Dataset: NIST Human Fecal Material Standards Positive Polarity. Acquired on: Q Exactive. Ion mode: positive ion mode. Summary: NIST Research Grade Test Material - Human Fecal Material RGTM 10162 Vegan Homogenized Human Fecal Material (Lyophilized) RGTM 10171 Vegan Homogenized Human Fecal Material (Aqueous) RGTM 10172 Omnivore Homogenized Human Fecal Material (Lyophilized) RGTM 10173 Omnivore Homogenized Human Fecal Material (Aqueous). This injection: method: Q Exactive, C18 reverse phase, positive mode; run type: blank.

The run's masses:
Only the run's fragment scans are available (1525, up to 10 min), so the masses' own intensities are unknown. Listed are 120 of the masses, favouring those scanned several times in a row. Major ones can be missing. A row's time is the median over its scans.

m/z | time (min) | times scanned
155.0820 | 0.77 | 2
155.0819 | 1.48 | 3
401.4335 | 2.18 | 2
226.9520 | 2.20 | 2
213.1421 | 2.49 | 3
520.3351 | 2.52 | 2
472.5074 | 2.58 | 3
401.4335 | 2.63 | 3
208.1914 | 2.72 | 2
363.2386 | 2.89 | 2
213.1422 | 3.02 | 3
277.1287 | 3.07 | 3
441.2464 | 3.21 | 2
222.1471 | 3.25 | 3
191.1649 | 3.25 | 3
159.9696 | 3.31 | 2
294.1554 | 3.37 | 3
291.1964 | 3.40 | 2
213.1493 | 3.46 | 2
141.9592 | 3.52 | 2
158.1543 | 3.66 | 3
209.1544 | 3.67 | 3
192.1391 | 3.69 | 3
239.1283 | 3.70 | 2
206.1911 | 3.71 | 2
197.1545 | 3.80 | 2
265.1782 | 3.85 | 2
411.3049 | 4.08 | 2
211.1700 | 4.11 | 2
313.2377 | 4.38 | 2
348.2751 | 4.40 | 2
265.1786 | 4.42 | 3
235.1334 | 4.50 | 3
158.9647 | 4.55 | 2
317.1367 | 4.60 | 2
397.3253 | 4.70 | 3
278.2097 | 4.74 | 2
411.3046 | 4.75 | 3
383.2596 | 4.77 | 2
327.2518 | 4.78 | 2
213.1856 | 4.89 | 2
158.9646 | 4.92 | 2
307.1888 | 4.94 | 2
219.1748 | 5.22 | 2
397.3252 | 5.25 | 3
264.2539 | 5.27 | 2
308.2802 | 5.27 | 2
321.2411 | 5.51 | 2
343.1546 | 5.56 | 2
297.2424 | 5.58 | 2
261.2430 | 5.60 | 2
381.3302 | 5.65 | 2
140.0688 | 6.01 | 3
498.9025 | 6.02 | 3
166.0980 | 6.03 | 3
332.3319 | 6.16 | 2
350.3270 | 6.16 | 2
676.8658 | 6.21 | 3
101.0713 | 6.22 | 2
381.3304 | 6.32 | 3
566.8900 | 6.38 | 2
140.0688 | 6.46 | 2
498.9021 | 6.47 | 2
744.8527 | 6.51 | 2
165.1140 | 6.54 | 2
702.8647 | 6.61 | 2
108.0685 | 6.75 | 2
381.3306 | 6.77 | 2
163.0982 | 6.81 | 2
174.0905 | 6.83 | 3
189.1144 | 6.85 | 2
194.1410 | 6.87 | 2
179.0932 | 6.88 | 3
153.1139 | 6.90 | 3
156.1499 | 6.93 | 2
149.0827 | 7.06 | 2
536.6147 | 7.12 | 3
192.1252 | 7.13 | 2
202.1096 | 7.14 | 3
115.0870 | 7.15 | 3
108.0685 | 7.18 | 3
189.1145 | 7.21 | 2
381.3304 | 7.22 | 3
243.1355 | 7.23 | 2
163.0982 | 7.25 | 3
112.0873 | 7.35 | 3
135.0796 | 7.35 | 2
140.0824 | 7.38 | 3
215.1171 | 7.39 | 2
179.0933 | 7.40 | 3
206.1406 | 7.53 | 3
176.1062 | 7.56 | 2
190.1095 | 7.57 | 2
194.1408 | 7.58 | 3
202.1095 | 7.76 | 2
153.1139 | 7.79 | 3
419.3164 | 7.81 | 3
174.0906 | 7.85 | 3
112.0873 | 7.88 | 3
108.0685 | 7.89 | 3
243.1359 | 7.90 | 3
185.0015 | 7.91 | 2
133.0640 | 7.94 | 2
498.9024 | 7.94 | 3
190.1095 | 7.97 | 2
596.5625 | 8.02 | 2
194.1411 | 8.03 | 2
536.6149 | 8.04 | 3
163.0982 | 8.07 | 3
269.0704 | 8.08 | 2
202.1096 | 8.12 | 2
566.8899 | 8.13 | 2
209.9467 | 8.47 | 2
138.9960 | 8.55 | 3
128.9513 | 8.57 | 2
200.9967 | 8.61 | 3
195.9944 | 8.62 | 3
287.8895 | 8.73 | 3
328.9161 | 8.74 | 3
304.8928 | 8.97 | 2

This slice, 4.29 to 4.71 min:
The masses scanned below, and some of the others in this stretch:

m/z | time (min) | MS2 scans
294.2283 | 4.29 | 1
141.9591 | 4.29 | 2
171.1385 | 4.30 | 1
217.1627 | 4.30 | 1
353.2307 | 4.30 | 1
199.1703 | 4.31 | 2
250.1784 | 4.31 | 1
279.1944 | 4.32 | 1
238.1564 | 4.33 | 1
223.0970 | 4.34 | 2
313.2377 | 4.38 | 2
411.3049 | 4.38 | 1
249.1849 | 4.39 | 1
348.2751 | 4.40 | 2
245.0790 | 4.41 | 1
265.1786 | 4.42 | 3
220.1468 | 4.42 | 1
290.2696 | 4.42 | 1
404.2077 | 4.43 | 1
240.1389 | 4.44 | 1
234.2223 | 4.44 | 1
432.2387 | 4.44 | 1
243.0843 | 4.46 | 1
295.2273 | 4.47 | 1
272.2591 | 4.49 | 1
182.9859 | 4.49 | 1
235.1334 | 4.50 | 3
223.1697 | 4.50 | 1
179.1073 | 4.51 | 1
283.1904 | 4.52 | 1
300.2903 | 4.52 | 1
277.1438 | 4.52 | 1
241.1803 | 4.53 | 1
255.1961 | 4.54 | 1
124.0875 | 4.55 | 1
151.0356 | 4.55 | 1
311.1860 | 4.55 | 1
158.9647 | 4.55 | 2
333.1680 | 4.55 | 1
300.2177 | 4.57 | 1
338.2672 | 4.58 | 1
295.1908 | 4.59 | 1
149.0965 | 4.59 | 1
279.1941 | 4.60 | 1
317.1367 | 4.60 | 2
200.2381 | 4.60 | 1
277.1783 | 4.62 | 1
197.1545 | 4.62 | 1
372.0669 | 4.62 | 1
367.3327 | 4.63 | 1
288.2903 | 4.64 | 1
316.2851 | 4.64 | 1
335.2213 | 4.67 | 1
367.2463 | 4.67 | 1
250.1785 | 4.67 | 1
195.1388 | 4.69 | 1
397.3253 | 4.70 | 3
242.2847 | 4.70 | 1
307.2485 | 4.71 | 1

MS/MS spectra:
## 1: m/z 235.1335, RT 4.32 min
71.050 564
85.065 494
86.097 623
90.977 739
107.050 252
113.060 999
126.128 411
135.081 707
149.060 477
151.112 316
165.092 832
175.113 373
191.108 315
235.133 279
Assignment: Neutral losses: C2H4O2 to 175.113. Low-mass fragments fit 151.112 C10H15O+, 135.081 C9H11O+, 126.128 C8H16N+, 113.060 C6H9O2+, 107.050 C7H7O+, 86.097 C5H12N+, 85.065 C5H9O+, 71.050 C4H7O+. No formula scored well. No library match.

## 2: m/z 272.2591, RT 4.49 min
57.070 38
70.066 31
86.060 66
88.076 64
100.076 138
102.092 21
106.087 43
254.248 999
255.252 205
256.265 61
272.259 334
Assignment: C16H34NO2+; most likely C16H33NO2 as [M+H]+. No structure assigned.
Annotated peaks:
272.259: C16H34NO2+ (precursor)
254.248: C16H32NO+ loss of H2O
106.087: C4H12NO2+ loss of C12H22
100.076: C5H10NO+ loss of C11H24O
88.076: C4H10NO+ loss of C12H24O
86.060: C4H8NO+ loss of C12H26O
Structure candidates for C16H33NO2 [M+H]+, most likely first:
CCCCCCCCCCCCN1CCOC(O)C1 (in silico) (0.11)
not listed (0.89)

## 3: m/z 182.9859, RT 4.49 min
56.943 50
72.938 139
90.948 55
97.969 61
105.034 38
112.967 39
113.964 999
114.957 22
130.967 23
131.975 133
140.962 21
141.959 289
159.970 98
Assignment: Reads as inorganic or metal-containing ion.

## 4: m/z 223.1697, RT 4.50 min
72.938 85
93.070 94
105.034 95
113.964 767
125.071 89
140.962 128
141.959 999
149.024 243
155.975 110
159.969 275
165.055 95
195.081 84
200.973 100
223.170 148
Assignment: Composition C14H23O2+; not identified further. This ion alone may not settle the call. Some main peaks are unassigned, so the spectrum may be mixed.

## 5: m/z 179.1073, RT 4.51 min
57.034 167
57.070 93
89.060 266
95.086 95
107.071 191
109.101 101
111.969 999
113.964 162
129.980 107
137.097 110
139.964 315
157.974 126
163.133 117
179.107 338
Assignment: Best ion formula, uncertain: C11H15O2+. Some main peaks are unassigned, so the spectrum may be mixed.

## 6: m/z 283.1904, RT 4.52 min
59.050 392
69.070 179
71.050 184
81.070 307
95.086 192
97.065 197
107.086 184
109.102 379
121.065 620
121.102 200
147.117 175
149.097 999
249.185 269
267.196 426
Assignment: C16H27O4+; most likely C16H26O4 as [M+H]+. No structure assigned.
Annotated peaks:
149.097: C10H13O+ loss of C6H14O3
147.117: C11H15+ loss of C5H12O4
121.102: C9H13+ loss of C7H14O4
121.065: C8H9O+ loss of C8H18O3
109.102: C8H13+ loss of C8H14O4
107.086: C8H11+ loss of C8H16O4
97.065: C6H9O+ loss of C10H18O3
95.086: C7H11+ loss of C9H16O4
81.070: C6H9+
71.050: C4H7O+
69.070: C5H9+
59.050: C3H7O+

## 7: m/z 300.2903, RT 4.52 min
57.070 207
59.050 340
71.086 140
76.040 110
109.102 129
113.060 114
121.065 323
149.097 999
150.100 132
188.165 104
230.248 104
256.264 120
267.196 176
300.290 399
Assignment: Best ion formula, uncertain: C18H38NO2+.

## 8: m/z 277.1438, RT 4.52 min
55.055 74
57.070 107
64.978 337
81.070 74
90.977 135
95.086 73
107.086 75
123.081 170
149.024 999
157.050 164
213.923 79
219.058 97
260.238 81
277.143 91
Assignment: Composition C16H21O4+; not identified further.
Annotated peaks:
277.143: C16H21O4+ (precursor)
157.050: C7H9O4+ loss of C9H12
149.024: C8H5O3+ loss of C8H16O
123.081: C8H11O+ loss of C8H10O3
107.086: C8H11+ loss of C8H10O4
95.086: C7H11+ loss of C9H10O4
81.070: C6H9+ loss of C10H12O4
57.070: C4H9+
55.055: C4H7+

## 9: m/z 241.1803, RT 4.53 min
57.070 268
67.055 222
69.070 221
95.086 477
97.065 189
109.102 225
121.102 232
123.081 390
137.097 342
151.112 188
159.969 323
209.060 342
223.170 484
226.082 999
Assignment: Composition C14H25O3+; not identified further.
Annotated peaks:
223.170: C14H23O2+ loss of H2O
151.112: C10H15O+ loss of C4H10O2
137.097: C9H13O+ loss of C5H12O2
123.081: C8H11O+ loss of C6H14O2
121.102: C9H13+ loss of C5H12O3
109.102: C8H13+ loss of C6H12O3
97.065: C6H9O+ loss of C8H16O2
95.086: C7H11+ loss of C7H14O3
69.070: C5H9+ loss of C9H16O3
67.055: C5H7+ loss of C9H18O3
57.070: C4H9+ loss of C10H16O3

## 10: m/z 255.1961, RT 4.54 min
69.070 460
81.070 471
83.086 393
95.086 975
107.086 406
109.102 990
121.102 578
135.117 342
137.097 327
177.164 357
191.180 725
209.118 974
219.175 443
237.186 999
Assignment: Composition C15H27O3+; not identified further.
Annotated peaks:
237.186: C15H25O2+ loss of H2O
219.175: C15H23O+ loss of 2 H2O
191.180: C14H23+ loss of CH2O2 + H2O
177.164: C13H21+ loss of C2H6O3
137.097: C9H13O+ loss of C6H14O2
135.117: C10H15+ loss of C5H12O3
121.102: C9H13+ loss of C6H14O3
109.102: C8H13+ loss of C7H14O3
107.086: C8H11+ loss of C7H16O3
95.086: C7H11+ loss of C8H16O3
83.086: C6H11+ loss of C9H16O3
81.070: C6H9+ loss of C9H18O3
69.070: C5H9+ loss of C10H18O3

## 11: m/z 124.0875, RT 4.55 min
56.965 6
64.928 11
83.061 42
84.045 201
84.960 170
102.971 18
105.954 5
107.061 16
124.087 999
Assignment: Best ion formula, uncertain: C6H10N3+.

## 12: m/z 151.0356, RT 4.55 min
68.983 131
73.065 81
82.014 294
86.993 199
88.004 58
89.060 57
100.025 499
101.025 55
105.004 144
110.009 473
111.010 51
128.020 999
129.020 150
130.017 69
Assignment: Probably not a sample metabolite as such: magnesium adduct ion, MgC5H7N2O2+.

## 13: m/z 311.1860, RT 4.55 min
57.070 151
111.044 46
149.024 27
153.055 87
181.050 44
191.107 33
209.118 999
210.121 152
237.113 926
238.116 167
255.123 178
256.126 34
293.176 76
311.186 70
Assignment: C17H27O5+; most likely C17H26O5 as [M+H]+. No structure assigned.
Annotated peaks:
311.186: C17H27O5+ (precursor)
293.176: C17H25O4+ loss of H2O
255.123: C13H19O5+ loss of C4H8
237.113: C13H17O4+ loss of C4H10O
209.118: C12H17O3+ loss of C5H10O2
181.050: C9H9O4+ loss of C8H18O
153.055: C8H9O3+ loss of C9H18O2
111.044: C6H7O2+
57.070: C4H9+

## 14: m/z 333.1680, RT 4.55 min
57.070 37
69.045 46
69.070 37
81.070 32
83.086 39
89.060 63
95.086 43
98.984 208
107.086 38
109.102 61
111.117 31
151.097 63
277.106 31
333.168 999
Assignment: Elutes with scan 13, and the two masses fit one molecule, C17H26O5, as [M+H]+ there and [M+Na]+ here. That would make the ion C17H26NaO5+.
Annotated peaks:
333.168: C17H26NaO5+ (precursor)
277.106: C13H18NaO5+ loss of C4H8
151.097: C6H15O4+ loss of C11H11NaO
111.117: C8H15+
109.102: C8H13+
107.086: C8H11+
95.086: C7H11+
83.086: C6H11+
81.070: C6H9+
69.070: C5H9+
57.070: C4H9+

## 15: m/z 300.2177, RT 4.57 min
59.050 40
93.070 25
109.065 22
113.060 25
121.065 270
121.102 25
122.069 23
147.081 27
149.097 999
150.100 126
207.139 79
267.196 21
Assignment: C16H30NO4+; most likely C16H26O4 as [M+NH4]+. No structure assigned.
Annotated peaks:
207.139: C13H19O2+
149.097: C10H13O+
121.065: C8H9O+
59.050: C3H7O+

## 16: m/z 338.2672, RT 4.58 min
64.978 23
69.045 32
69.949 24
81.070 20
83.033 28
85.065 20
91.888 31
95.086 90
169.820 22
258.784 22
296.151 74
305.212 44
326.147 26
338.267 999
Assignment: Composition C18H37NNaO3+; not identified further. This ion alone may not settle the call.

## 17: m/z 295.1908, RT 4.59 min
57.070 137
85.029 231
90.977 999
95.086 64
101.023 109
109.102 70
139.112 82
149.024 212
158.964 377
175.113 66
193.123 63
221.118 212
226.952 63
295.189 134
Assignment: C17H27O4+; most likely C17H26O4 as [M+H]+. No structure assigned. Some main peaks are unassigned, so the spectrum may be mixed.

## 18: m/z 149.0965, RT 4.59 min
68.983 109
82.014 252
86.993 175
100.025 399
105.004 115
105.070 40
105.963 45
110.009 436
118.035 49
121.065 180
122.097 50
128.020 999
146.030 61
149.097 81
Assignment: Best ion formula, uncertain: C10H13O+. Some main peaks are unassigned, so the spectrum may be mixed.

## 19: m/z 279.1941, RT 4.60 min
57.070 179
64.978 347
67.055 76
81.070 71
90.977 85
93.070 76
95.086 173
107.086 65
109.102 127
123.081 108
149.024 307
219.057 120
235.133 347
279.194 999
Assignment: Low-mass fragments fit 123.081 C8H11O+, 109.102 C8H13+, 107.086 C8H11+, 95.086 C7H11+, 93.070 C7H9+, 81.070 C6H9+, 67.055 C5H7+, 57.070 C4H9+. No formula scored well. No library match.

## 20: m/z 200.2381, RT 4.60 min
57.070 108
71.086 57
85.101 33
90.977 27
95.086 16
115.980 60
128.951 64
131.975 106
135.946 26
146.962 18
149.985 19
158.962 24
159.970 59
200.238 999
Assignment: Best ion formula, uncertain: C13H30N+. This spectrum alone may not be enough to confirm it.

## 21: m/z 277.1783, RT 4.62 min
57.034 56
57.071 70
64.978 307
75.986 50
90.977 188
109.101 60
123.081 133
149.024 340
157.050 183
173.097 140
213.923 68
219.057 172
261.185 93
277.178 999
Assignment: Low-mass fragments fit 123.081 C8H11O+, 109.101 C8H13+, 57.071 C4H9+, 57.034 C3H5O+. No formula scored well. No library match.

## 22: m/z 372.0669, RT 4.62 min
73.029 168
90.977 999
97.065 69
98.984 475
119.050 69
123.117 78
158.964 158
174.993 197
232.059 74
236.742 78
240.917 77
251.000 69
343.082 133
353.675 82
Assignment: Reads as inorganic or metal-containing ion.

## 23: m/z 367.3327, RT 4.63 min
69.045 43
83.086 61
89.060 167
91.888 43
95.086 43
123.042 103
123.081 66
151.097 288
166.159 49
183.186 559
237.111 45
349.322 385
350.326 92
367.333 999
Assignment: C22H43N2O2+; most likely C22H42N2O2 as [M+H]+. No structure assigned.
Annotated peaks:
367.333: C22H43N2O2+ (precursor)
349.322: C22H41N2O+ loss of H2O
183.186: C11H23N2+ loss of C11H20O2
166.159: C11H20N+
123.081: C8H11O+
95.086: C7H11+
83.086: C6H11+
69.045: C3H5N2+
Structure candidates for C22H42N2O2 [M+H]+, most likely first:
1,13-diazacyclotetracosane-2,14-dione, O=C1CCCCCCCCCCNC(=O)CCCCCCCCCCN1 (0.49)
not listed (0.51)

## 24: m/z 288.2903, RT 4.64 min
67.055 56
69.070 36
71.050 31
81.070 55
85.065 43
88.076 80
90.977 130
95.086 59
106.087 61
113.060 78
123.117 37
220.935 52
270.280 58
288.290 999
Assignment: Best ion formula, uncertain: C17H38NO2+.
Annotated peaks:
288.290: C17H38NO2+ (precursor)
270.280: C17H36NO+ loss of H2O
123.117: C9H15+
106.087: C4H12NO2+ loss of C13H26
95.086: C7H11+
88.076: C4H10NO+
85.065: C5H9O+
81.070: C6H9+
71.050: C4H7O+
69.070: C5H9+
67.055: C5H7+
Structure candidates for C17H34O2 [M+NH4]+, most likely first:
Methyl hexadecanoate, CCCCCCCCCCCCCCCC(=O)OC (0.26)
FA 17:0, CCCCCCCCCCCCCCCCC(=O)O (0.16)
not listed (0.58)

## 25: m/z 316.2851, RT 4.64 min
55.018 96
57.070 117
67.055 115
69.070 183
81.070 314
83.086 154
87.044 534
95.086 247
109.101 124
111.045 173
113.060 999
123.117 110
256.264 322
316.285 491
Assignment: Composition C18H38NO3+; not identified further.
Annotated peaks:
316.285: C18H38NO3+ (precursor)
256.264: C16H34NO+ loss of C2H4O2
123.117: C9H15+
113.060: C6H9O2+
111.045: C6H7O2+
109.101: C8H13+
95.086: C7H11+
87.044: C4H7O2+
83.086: C6H11+
81.070: C6H9+
69.070: C5H9+
67.055: C5H7+
57.070: C4H9+
55.018: C3H3O+

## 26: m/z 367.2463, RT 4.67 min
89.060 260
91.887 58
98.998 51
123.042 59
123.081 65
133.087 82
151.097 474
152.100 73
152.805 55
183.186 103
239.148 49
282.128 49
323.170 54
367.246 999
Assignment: Best ion formula, uncertain: C19H36NaO5+. This ion alone may not settle the call.
Annotated peaks:
367.246: C19H36NaO5+ (precursor)
151.097: C6H15O4+
123.081: C8H11O+
123.042: C5H8NaO2+

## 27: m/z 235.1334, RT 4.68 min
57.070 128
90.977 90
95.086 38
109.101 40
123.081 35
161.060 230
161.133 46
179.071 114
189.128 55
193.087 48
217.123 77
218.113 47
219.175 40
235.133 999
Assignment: Composition C14H19O3+; not identified further.
Annotated peaks:
235.133: C14H19O3+ (precursor)
217.123: C14H17O2+ loss of H2O
193.087: C11H13O3+ loss of C3H6
189.128: C13H17O+ loss of CH2O2
179.071: C10H11O3+ loss of C4H8
161.133: C12H17+ loss of C2H2O3
161.060: C10H9O2+ loss of C4H10O
123.081: C8H11O+ loss of C6H8O2
109.101: C8H13+ loss of C6H6O3
95.086: C7H11+ loss of C7H8O3
57.070: C4H9+ loss of C10H10O3

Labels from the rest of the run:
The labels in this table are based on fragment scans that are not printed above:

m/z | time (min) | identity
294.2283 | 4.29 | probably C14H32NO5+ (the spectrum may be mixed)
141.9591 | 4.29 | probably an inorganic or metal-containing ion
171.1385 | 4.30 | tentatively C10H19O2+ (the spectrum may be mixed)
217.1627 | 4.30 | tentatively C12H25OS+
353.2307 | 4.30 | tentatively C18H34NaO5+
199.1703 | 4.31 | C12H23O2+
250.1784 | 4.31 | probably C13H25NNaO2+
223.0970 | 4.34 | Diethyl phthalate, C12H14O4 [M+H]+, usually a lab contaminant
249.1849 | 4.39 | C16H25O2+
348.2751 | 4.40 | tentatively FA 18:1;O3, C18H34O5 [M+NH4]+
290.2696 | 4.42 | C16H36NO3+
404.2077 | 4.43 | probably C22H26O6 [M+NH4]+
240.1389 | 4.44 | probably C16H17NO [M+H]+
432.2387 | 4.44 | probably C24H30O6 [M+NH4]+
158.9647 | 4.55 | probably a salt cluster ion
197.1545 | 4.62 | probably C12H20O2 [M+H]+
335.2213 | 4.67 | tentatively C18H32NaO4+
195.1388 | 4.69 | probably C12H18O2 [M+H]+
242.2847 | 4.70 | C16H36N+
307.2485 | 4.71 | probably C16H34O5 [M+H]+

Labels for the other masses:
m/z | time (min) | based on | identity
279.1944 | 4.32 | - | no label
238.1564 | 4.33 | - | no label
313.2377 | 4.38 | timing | probably [M+H-H2O]+ of the molecule that gives 348.2751 (tentatively FA 18:1;O3)
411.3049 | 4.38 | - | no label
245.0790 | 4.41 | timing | probably [M+Na]+ of the molecule that gives 223.0970 (Diethyl phthalate), usually a lab contaminant
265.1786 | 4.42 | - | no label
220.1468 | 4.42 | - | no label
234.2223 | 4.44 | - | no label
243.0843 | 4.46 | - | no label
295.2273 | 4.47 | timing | probably [M+H-2H2O]+ of the molecule that gives 348.2751 (tentatively FA 18:1;O3)
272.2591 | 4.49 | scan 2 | probably C16H33NO2 [M+H]+
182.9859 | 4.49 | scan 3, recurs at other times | probably an inorganic or metal-containing ion (perhaps background, or a peak's tail)
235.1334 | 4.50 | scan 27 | C14H19O3+
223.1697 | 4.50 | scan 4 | probably C14H23O2+ (the spectrum may be mixed)
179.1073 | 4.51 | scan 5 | tentatively C11H15O2+ (the spectrum may be mixed)
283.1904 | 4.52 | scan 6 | probably C16H26O4 [M+H]+
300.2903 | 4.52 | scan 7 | tentatively C18H38NO2+
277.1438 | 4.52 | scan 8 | C16H21O4+
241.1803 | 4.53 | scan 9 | C14H25O3+
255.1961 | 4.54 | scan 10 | C15H27O3+
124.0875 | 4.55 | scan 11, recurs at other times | tentatively C6H10N3+ (perhaps background, or a peak's tail)
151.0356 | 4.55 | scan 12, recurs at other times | probably a magnesium adduct ion (perhaps background, or a peak's tail)
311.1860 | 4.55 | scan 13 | probably C17H26O5 [M+H]+
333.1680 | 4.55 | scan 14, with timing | probably [M+Na]+ of the molecule that gives 311.1860 (C17H26O5)
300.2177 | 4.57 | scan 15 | probably C16H26O4 [M+NH4]+
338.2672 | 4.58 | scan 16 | probably C18H37NNaO3+
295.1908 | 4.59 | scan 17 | probably C17H26O4 [M+H]+ (the spectrum may be mixed)
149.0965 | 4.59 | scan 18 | tentatively C10H13O+ (the spectrum may be mixed)
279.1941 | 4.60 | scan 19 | no label
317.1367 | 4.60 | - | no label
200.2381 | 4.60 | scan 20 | tentatively C13H30N+
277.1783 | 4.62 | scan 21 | no label
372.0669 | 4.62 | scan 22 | probably an inorganic or metal-containing ion
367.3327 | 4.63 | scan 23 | probably C22H42N2O2 [M+H]+
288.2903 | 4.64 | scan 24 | tentatively C17H38NO2+
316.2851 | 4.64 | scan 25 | C18H38NO3+
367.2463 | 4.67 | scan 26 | tentatively C19H36NaO5+
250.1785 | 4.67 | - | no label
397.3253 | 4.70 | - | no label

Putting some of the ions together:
- At 4.34 min, 2 masses probably come from one molecule, Diethyl phthalate (C12H14O4), usually a lab contaminant: 223.0970 [M+H]+ and 245.0790 [M+Na]+.
- At 4.40 min, 3 masses probably come from one molecule, tentatively FA 18:1;O3 (C18H34O5): 348.2751 [M+NH4]+, 313.2377 [M+H-H2O]+ and 295.2273 [M+H-2H2O]+.
- At 4.55 min, 2 masses probably come from one molecule, C17H26O5: 311.1860 [M+H]+ and 333.1680 [M+Na]+.